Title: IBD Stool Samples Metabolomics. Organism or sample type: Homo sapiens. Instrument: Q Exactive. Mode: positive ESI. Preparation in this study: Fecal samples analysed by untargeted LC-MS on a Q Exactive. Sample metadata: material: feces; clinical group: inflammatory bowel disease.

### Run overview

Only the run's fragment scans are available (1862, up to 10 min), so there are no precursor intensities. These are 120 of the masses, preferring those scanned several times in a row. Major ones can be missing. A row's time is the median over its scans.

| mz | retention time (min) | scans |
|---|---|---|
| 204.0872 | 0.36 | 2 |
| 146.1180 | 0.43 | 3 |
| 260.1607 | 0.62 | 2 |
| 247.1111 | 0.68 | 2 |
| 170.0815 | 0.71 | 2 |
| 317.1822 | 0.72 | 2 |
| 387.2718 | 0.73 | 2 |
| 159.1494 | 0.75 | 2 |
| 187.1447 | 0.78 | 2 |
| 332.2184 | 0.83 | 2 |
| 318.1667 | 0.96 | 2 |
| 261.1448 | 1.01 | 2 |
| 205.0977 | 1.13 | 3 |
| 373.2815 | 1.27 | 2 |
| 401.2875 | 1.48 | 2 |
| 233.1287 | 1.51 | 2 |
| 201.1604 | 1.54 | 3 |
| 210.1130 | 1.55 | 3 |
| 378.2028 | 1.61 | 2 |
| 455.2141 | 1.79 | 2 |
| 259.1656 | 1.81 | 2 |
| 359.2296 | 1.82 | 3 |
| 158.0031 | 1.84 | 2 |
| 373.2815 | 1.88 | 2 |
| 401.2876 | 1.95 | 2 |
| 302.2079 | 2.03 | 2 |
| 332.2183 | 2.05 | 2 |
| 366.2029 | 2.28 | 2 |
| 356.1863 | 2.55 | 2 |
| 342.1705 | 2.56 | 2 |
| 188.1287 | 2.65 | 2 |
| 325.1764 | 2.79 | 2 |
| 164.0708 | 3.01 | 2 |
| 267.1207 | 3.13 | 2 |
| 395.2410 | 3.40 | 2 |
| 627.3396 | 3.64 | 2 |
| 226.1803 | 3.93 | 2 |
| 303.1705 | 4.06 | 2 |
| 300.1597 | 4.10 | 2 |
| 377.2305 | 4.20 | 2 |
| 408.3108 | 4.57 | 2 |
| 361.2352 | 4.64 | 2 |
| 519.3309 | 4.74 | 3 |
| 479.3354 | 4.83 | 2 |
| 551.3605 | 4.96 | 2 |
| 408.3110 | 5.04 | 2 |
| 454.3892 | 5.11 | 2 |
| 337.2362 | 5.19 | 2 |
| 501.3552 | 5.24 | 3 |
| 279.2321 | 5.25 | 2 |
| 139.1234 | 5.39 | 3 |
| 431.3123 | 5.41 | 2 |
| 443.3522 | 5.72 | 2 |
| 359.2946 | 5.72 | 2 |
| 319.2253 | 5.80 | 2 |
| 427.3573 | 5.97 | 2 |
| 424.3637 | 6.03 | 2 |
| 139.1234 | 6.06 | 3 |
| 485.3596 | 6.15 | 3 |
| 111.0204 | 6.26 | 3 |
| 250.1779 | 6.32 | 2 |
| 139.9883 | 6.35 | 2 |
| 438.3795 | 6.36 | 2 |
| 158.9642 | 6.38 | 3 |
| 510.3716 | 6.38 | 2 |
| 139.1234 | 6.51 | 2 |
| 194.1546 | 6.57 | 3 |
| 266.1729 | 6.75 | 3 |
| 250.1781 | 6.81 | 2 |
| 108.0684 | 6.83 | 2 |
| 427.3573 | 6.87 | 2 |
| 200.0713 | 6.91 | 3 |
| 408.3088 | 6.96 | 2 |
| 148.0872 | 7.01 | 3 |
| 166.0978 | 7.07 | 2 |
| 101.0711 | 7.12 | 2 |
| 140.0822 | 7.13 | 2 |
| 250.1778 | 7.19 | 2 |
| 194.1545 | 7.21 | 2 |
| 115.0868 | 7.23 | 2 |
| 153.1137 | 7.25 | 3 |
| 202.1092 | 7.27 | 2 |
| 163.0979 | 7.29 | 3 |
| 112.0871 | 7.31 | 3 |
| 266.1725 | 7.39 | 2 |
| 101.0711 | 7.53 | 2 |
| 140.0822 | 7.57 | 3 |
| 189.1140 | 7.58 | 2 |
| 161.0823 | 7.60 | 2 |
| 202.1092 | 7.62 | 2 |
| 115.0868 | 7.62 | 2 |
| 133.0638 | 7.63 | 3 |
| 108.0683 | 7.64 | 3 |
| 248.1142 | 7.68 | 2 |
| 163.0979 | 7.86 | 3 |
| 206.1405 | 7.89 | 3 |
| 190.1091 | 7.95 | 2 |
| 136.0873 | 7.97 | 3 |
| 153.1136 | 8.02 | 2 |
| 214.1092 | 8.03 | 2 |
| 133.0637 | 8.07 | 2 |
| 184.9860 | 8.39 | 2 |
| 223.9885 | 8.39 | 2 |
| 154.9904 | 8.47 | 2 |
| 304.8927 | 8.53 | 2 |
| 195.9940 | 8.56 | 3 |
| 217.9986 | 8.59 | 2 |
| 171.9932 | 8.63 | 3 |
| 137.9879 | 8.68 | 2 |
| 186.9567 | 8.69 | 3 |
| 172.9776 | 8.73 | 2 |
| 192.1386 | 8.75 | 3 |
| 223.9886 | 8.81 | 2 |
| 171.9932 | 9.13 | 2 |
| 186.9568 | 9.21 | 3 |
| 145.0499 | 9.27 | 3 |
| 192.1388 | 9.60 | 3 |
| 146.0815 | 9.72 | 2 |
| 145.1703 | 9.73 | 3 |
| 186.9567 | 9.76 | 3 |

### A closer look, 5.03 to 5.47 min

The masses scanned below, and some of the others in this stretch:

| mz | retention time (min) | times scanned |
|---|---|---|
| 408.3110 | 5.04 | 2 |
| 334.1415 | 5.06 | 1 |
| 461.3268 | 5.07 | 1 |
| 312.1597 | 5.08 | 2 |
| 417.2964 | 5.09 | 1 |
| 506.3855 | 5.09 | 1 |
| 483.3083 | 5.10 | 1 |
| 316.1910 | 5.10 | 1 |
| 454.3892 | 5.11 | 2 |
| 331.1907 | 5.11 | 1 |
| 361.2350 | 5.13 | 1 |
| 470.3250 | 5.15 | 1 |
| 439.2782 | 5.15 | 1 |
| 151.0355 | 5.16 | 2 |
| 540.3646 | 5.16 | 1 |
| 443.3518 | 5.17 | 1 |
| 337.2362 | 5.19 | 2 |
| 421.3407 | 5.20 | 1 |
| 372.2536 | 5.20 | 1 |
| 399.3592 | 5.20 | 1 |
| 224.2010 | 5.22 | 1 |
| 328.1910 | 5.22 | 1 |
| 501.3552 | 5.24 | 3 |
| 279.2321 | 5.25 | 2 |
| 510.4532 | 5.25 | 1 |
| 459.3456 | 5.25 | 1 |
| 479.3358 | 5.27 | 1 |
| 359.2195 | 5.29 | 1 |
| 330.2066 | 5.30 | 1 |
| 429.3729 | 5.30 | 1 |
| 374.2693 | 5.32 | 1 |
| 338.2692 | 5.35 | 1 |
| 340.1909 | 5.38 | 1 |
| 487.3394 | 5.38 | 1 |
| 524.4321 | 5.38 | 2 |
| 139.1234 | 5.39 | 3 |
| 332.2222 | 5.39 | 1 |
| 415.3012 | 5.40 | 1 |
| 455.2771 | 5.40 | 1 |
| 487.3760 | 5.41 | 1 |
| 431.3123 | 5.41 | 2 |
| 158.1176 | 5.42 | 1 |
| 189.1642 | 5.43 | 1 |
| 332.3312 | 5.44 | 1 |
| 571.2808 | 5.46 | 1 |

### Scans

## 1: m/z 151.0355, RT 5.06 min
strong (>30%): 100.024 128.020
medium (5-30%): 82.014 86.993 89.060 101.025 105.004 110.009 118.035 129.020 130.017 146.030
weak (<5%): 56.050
Reads as magnesium adduct ion (MgC5H7N2O2+). (p = 0.79)

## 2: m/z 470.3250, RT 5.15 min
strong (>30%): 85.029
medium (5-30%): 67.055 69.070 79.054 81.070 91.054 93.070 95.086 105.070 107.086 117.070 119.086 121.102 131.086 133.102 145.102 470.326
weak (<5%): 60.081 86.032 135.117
Composition C29H44NO4+; not identified further. (p = 0.99).
Assigned peaks:
- 60.081 = C3H10N+
- 67.055 = C5H7+
- 69.070 = C5H9+
- 79.054 = C6H7+
- 81.070 = C6H9+
- 85.029 = C4H5O2+
- 91.054 = C7H7+
- 93.070 = C7H9+
- 95.086 = C7H11+
- 105.070 = C8H9+
- 107.086 = C8H11+
- 117.070 = C9H9+
- 119.086 = C9H11+
- 121.102 = C9H13+
- 131.086 = C10H11+
- 133.102 = C10H13+
- 135.117 = C10H15+
- 145.102 = C11H13+
- 470.326 = precursor

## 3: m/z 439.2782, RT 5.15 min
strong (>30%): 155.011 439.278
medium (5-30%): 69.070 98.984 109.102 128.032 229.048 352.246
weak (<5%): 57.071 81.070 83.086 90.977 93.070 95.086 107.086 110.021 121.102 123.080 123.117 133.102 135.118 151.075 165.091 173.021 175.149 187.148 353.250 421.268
C21H40N2NaO6+; most likely C21H40N2O6 as [M+Na]+. No structure assigned. (p = 0.94).
Assigned peaks:
- 57.071 = C4H9+
- 69.070 = C5H9+
- 81.070 = C6H9+
- 83.086 = C6H11+
- 93.070 = C7H9+
- 95.086 = C7H11+
- 107.086 = C8H11+
- 109.102 = C8H13+
- 110.021 = C3H5NNaO2+
- 121.102 = C9H13+
- 123.080 = C8H11O+
- 123.117 = C9H15+
- 128.032 = C3H7NNaO3+
- 133.102 = C10H13+
- 135.118 = C10H15+
- 151.075 = C9H11O2+
- 165.091 = C10H13O2+
- 175.149 = C13H19+
- 187.148 = C14H19+
- 352.246 = C18H35NNaO4+ (C3H5NO2 lost)
- 421.268 = C21H38N2NaO5+ (H2O lost)
- 439.278 = precursor

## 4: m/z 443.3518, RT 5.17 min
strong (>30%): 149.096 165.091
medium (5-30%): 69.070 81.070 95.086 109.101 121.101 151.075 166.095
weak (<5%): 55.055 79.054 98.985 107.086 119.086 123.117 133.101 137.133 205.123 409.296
Composition C29H47O3+; not identified further. (p = 1.00).
Assigned peaks:
- 55.055 = C4H7+
- 69.070 = C5H9+
- 79.054 = C6H7+
- 81.070 = C6H9+
- 95.086 = C7H11+
- 107.086 = C8H11+
- 109.101 = C8H13+
- 119.086 = C9H11+
- 121.101 = C9H13+
- 123.117 = C9H15+
- 133.101 = C10H13+
- 137.133 = C10H17+
- 149.096 = C10H13O+
- 151.075 = C9H11O2+
- 165.091 = C10H13O2+
- 205.123 = C13H17O2+

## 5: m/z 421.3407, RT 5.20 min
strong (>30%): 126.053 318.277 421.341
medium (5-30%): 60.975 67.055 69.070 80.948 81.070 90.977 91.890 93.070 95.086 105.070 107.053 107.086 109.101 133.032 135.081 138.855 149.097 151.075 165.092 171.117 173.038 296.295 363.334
[M+Na]+ of C23H46N2O3; a weak lead is pendecamaine, CCCCCCCCCCCCCCCC(=O)NCCC[N+](C)(C)CC(=O)[O-] or something close to it. (p = 0.65).
Assigned peaks:
- 67.055 = C5H7+
- 69.070 = C5H9+
- 81.070 = C6H9+
- 93.070 = C7H9+
- 95.086 = C7H11+
- 105.070 = C8H9+
- 107.086 = C8H11+
- 109.101 = C8H13+
- 126.053 = C4H9NNaO2+
- 135.081 = C9H11O+
- 149.097 = C10H13O+
- 151.075 = C9H11O2+
- 165.092 = C10H13O2+
- 171.117 = C13H15+
- 296.295 = C19H38NO+
- 318.277 = C19H37NNaO+
- 363.334 = C21H44N2NaO+ (C2H2O2 lost)
- 421.341 = precursor

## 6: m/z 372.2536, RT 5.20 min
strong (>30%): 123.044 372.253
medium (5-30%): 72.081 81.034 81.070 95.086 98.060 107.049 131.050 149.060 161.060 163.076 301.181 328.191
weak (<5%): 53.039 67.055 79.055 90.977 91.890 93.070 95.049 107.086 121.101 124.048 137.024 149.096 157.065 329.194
C23H34NO3+; most likely C23H33NO3 as [M+H]+. No structure assigned. (p = 0.88).
Assigned peaks:
- 53.039 = C4H5+
- 67.055 = C5H7+
- 72.081 = C4H10N+
- 79.055 = C6H7+
- 81.034 = C5H5O+
- 81.070 = C6H9+
- 93.070 = C7H9+
- 95.049 = C6H7O+
- 95.086 = C7H11+
- 98.060 = C5H8NO+
- 107.049 = C7H7O+
- 107.086 = C8H11+
- 121.101 = C9H13+
- 123.044 = C7H7O2+
- 131.050 = C9H7O+
- 137.024 = C7H5O3+
- 149.060 = C9H9O2+
- 149.096 = C10H13O+
- 157.065 = C11H9O+
- 161.060 = C10H9O2+
- 163.076 = C10H11O2+
- 301.181 = C19H25O3+ (C4H9N lost)
- 328.191 = C20H26NO3+ (C3H8 lost)
- 372.253 = precursor
Ranked candidates for C23H33NO3 [M+H]+:
- 0.17 O=C(C=CC=CCCCCCCCCc1ccc(O)c(O)c1)N1CCCC1 (in silico)
- 0.83 something else

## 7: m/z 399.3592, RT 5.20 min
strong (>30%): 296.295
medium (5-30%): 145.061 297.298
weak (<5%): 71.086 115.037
Appears at about the same time as scan 5, and the two masses fit one molecule, C23H46N2O3, as [M+Na]+ there and [M+H]+ here. Likely pendecamaine, CCCCCCCCCCCCCCCC(=O)NCCC[N+](C)(C)CC(=O)[O-] or a close isomer (C23H46N2O3, [M+H]+). (p = 0.80). Likely class: Carboxylic acids and derivatives.
Assigned peaks:
- 71.086 = C5H11+
- 145.061 = C5H9N2O3+
- 296.295 = C19H38NO+

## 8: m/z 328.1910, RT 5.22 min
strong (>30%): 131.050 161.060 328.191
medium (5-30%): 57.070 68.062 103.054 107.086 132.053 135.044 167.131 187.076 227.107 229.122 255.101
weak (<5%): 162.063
Composition C20H26NO3+; not identified further. (p = 1.00). Likely class: Benzodioxoles.
Assigned peaks:
- 57.070 = C4H9+
- 103.054 = C8H7+
- 107.086 = C8H11+
- 131.050 = C9H7O+
- 135.044 = C8H7O2+
- 161.060 = C10H9O2+
- 187.076 = C12H11O2+
- 227.107 = C15H15O2+
- 229.122 = C15H17O2+ (C5H9NO lost)
- 255.101 = C16H15O3+ (C4H11N lost)
- 328.191 = precursor

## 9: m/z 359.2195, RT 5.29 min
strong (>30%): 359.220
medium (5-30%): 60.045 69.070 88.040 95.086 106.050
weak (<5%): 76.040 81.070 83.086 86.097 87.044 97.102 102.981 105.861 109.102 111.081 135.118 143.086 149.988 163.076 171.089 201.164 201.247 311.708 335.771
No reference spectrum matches. No formula scored well. Low-mass fragments fit 143.086 C11H11+, 135.118 C10H15+, 111.081 C7H11O+, 109.102 C8H13+, 106.050 C3H8NO3+, 97.102 C7H13+, 95.086 C7H11+, 88.040 C3H6NO2+, 87.044 C4H7O2+, 86.097 C5H12N+, 83.086 C6H11+, 81.070 C6H9+, 76.040 C2H6NO2+, 69.070 C5H9+, 60.045 C2H6NO+.

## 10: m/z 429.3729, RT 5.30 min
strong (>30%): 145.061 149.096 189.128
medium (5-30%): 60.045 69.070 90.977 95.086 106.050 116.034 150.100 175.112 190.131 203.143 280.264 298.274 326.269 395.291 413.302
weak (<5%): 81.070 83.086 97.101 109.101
Composition C29H49O2+; not identified further. This scan alone may not settle the call. (p = 0.98).
Assigned peaks:
- 69.070 = C5H9+
- 81.070 = C6H9+
- 83.086 = C6H11+
- 95.086 = C7H11+
- 97.101 = C7H13+
- 109.101 = C8H13+
- 149.096 = C10H13O+
- 175.112 = C12H15O+
- 189.128 = C13H17O+
- 203.143 = C14H19O+
Ranked candidates for C29H48O2 [M+H]+:
- 0.09 CC(C)=CCCC(C)CCCC(C)CCCC1(C)CCc2c(C)c(O)c(C)c(C)c2O1
- 0.05 Cc1cc(C)c2c(c1C)OC(C)(CCCC(C)CCCC(C)CCCC1(C)CO1)CC2 (in silico)
- 0.03 Cc1cc(C)c2c(c1C)OC(C)(CCCC(C)CCCC(C)CCCC(C)C=O)CC2 (in silico)
- 0.83 something else

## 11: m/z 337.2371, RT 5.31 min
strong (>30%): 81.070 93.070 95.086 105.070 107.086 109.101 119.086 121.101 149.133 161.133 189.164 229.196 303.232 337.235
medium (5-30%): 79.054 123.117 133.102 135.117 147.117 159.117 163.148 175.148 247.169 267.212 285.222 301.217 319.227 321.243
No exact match. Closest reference: 5-(4-acetyloxy-3-hydroxy-2,5,5,8a-tetramethyl-3,4,4a,6,7,8-hexahydronaphthalen-1-yl)-3-methylpentanoic acid, CC(=O)OC1C(O)C(C)=C(CCC(C)CC(=O)O)C2(C)CCCC(C)(C)C12 ([M+H-H2O]+ 363.2530), shifted by -26.0157 (-C2H2). That gives C20H33O4+. Treat the relationship as a lead only.
Assigned peaks:
- 79.054 = C6H7+
- 81.070 = C6H9+
- 93.070 = C7H9+
- 95.086 = C7H11+
- 105.070 = C8H9+
- 107.086 = C8H11+
- 109.101 = C8H13+
- 119.086 = C9H11+
- 121.101 = C9H13+
- 123.117 = C9H15+
- 133.102 = C10H13+
- 135.117 = C10H15+
- 147.117 = C11H15+
- 149.133 = C11H17+
- 159.117 = C12H15+
- 161.133 = C12H17+
- 163.148 = C12H19+
- 175.148 = C13H19+
- 189.164 = C14H21+
- 247.169 = C16H23O2+ (C4H10O2 lost)
- 337.235 = precursor

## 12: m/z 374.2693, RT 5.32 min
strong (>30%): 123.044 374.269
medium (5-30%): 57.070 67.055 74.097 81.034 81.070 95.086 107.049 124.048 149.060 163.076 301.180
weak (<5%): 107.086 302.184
C23H36NO3+; most likely C23H35NO3 as [M+H]+. No structure assigned. (p = 0.97).
Assigned peaks:
- 57.070 = C4H9+
- 67.055 = C5H7+
- 74.097 = C4H12N+
- 81.034 = C5H5O+
- 81.070 = C6H9+
- 95.086 = C7H11+
- 107.049 = C7H7O+
- 107.086 = C8H11+
- 123.044 = C7H7O2+
- 149.060 = C9H9O2+
- 163.076 = C10H11O2+
- 301.180 = C19H25O3+ (C4H11N lost)
- 374.269 = precursor
Ranked candidates for C23H35NO3 [M+H]+:
- 0.20 CC(C)CNC(=O)C=CC=CCCCCCCCCc1ccc(O)c(O)c1 (in silico)
- 0.80 something else

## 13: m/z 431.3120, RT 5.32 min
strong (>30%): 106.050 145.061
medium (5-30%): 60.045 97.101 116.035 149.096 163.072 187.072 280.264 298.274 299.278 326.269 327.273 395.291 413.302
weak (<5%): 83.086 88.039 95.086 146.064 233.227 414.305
C22H43N2O6+; most likely C22H42N2O6 as [M+H]+. No structure assigned. (p = 0.98).
Assigned peaks:
- 60.045 = C2H6NO+
- 83.086 = C6H11+
- 88.039 = C3H6NO2+
- 95.086 = C7H11+
- 97.101 = C7H13+
- 106.050 = C3H8NO3+
- 116.035 = C4H6NO3+
- 145.061 = C5H9N2O3+
- 149.096 = C10H13O+
- 163.072 = C5H11N2O4+
- 187.072 = C7H11N2O4+
- 233.227 = C17H29+
- 280.264 = C18H34NO+
- 298.274 = C18H36NO2+
- 326.269 = C19H36NO3+
- 395.291 = C22H39N2O4+ (2 H2O lost)
- 413.302 = C22H41N2O5+ (H2O lost)

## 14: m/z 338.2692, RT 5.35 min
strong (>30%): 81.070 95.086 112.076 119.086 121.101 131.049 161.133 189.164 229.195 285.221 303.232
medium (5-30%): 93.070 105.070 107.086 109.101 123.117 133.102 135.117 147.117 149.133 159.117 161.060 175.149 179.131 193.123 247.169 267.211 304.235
Composition C20H36NO3+; not identified further. (p = 1.00).
Assigned peaks:
- 81.070 = C6H9+
- 93.070 = C7H9+
- 95.086 = C7H11+
- 105.070 = C8H9+
- 107.086 = C8H11+
- 109.101 = C8H13+
- 119.086 = C9H11+
- 121.101 = C9H13+
- 123.117 = C9H15+
- 131.049 = C9H7O+
- 133.102 = C10H13+
- 135.117 = C10H15+
- 147.117 = C11H15+
- 149.133 = C11H17+
- 159.117 = C12H15+
- 161.060 = C10H9O2+
- 161.133 = C12H17+
- 175.149 = C13H19+
- 179.131 = C11H17NO+•
- 189.164 = C14H21+
- 193.123 = C12H17O2+
- 229.195 = C17H25+
- 267.211 = C20H27+
- 285.221 = C20H29O+ (2 H2O + NH3 lost)
- 303.232 = C20H31O2+ (H2O + NH3 lost)

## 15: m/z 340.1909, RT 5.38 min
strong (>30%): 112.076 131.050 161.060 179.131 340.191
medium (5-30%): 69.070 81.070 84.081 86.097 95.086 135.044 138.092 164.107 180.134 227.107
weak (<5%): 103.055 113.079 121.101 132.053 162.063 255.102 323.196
Composition C21H26NO3+; not identified further. (p = 0.99). Likely class: Benzodioxoles.
Assigned peaks:
- 69.070 = C5H9+
- 81.070 = C6H9+
- 84.081 = C5H10N+
- 86.097 = C5H12N+
- 95.086 = C7H11+
- 103.055 = C8H7+
- 112.076 = C6H10NO+
- 121.101 = C9H13+
- 131.050 = C9H7O+
- 135.044 = C8H7O2+
- 138.092 = C8H12NO+
- 161.060 = C10H9O2+
- 164.107 = C10H14NO+
- 179.131 = C11H17NO+•
- 227.107 = C15H15O2+
- 255.102 = C16H15O3+ (C5H11N lost)
- 340.191 = precursor

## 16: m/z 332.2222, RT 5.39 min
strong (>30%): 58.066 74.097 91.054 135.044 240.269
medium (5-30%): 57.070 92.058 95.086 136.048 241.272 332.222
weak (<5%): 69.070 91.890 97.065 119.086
Tentative composition C20H30NO3+. This scan alone may not settle the call. (p = 0.88).
Assigned peaks:
- 57.070 = C4H9+
- 58.066 = C3H8N+
- 69.070 = C5H9+
- 74.097 = C4H12N+
- 91.054 = C7H7+
- 95.086 = C7H11+
- 97.065 = C6H9O+
- 119.086 = C9H11+
- 135.044 = C8H7O2+
- 332.222 = precursor

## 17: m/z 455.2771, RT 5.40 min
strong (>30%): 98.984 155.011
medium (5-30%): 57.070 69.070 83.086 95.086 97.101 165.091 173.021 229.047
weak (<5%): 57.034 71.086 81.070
Composition C21H44O8P+; not identified further. (p = 0.98).
Assigned peaks:
- 57.034 = C3H5O+
- 57.070 = C4H9+
- 69.070 = C5H9+
- 71.086 = C5H11+
- 81.070 = C6H9+
- 83.086 = C6H11+
- 95.086 = C7H11+
- 97.101 = C7H13+
- 98.984 = H4O4P+
- 155.011 = C3H8O5P+
- 165.091 = C10H13O2+
- 173.021 = C3H10O6P+
- 229.047 = C6H14O7P+

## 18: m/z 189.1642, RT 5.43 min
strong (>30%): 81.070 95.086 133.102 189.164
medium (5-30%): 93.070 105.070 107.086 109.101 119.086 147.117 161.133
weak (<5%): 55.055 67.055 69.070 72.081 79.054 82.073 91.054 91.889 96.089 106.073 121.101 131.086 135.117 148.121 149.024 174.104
Composition C14H21+; not identified further. (p = 1.00).
Assigned peaks:
- 55.055 = C4H7+
- 67.055 = C5H7+
- 69.070 = C5H9+
- 79.054 = C6H7+
- 81.070 = C6H9+
- 91.054 = C7H7+ (C7H14 lost)
- 93.070 = C7H9+ (C7H12 lost)
- 95.086 = C7H11+ (C7H10 lost)
- 105.070 = C8H9+ (C6H12 lost)
- 107.086 = C8H11+ (C6H10 lost)
- 109.101 = C8H13+ (C6H8 lost)
- 119.086 = C9H11+ (C5H10 lost)
- 121.101 = C9H13+ (C5H8 lost)
- 131.086 = C10H11+ (C4H10 lost)
- 133.102 = C10H13+ (C4H8 lost)
- 135.117 = C10H15+ (C4H6 lost)
- 147.117 = C11H15+ (C3H6 lost)
- 161.133 = C12H17+ (C2H4 lost)
- 189.164 = precursor

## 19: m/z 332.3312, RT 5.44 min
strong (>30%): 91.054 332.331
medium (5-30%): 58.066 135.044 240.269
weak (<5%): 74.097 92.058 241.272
Benzyl-dimethyl-tetradecylammonium, CCCCCCCCCCCCCC[N+](C)(C)Cc1ccccc1 or a close isomer (C23H42N, [M]+). (p = 0.94).
Assigned peaks:
- 58.066 = C3H8N+
- 74.097 = C4H12N+
- 91.054 = C7H7+
- 240.269 = C16H34N+ (C7H8 lost)
- 332.331 = precursor

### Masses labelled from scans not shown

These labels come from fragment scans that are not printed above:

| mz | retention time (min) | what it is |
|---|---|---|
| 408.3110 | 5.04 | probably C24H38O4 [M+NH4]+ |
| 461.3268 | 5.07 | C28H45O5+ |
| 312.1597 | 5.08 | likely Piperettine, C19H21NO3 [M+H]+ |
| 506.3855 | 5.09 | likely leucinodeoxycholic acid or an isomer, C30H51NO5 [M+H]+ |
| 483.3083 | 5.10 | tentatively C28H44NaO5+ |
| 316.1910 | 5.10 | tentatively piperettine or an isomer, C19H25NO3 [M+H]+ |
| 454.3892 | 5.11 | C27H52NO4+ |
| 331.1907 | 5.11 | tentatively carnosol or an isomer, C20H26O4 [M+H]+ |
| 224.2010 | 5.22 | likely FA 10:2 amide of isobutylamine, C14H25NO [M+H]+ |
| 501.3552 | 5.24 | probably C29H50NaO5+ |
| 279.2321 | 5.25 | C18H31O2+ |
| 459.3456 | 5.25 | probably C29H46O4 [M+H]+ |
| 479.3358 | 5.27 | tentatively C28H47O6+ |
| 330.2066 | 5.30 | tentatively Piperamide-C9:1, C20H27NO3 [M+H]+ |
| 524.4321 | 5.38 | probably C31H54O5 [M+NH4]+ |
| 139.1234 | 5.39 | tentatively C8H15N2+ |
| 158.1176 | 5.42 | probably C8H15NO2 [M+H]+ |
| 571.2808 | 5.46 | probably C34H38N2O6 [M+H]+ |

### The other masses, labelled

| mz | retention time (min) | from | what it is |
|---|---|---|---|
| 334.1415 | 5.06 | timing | probably [M+Na]+ of the molecule that gives 312.1597 (likely Piperettine) |
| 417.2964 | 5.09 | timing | probably [M+H]+ of the molecule that gives 439.2782 (C21H40N2O6) |
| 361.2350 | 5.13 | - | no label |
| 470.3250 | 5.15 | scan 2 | C29H44NO4+ |
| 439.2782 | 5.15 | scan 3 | probably C21H40N2O6 [M+Na]+ |
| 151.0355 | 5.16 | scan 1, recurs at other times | probably a magnesium adduct ion (perhaps background, or a peak's tail) |
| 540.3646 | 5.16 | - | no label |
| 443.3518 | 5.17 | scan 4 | C29H47O3+ |
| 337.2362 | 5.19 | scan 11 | C20H33O4+ |
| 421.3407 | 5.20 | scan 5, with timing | probably [M+Na]+ of the molecule that gives 399.3592 (likely pendecamaine or an isomer), usually a lab contaminant |
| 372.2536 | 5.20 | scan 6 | probably C23H33NO3 [M+H]+ |
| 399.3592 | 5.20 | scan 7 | likely pendecamaine or an isomer, C23H46N2O3 [M+H]+, usually a lab contaminant |
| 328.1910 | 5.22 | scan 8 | C20H26NO3+ |
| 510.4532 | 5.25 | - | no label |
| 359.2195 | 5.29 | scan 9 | no label |
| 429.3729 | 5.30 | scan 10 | probably C29H49O2+ |
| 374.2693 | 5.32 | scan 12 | probably C23H35NO3 [M+H]+ |
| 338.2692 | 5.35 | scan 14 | C20H36NO3+ |
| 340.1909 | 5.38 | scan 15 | C21H26NO3+ |
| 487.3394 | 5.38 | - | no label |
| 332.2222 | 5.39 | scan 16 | tentatively C20H30NO3+ |
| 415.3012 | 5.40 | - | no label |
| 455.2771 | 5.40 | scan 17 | C21H44O8P+ |
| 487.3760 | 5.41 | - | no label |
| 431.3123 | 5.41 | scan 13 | probably C22H42N2O6 [M+H]+ |
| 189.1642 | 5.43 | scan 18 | C14H21+ |
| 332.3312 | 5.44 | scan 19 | Benzyl-dimethyl-tetradecylammonium or an isomer, C23H42N [M]+, usually a lab contaminant |

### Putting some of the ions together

- At 5.08 min, 2 masses probably come from one molecule, likely Piperettine (C19H21NO3): 312.1597 [M+H]+ and 334.1415 [M+Na]+.
- At 5.15 min, 2 masses probably come from one molecule, C21H40N2O6: 439.2782 [M+Na]+ and 417.2964 [M+H]+.
- At 5.20 min, 2 masses probably come from one molecule, likely pendecamaine or an isomer (C23H46N2O3), usually a lab contaminant: 399.3592 [M+H]+ and 421.3407 [M+Na]+.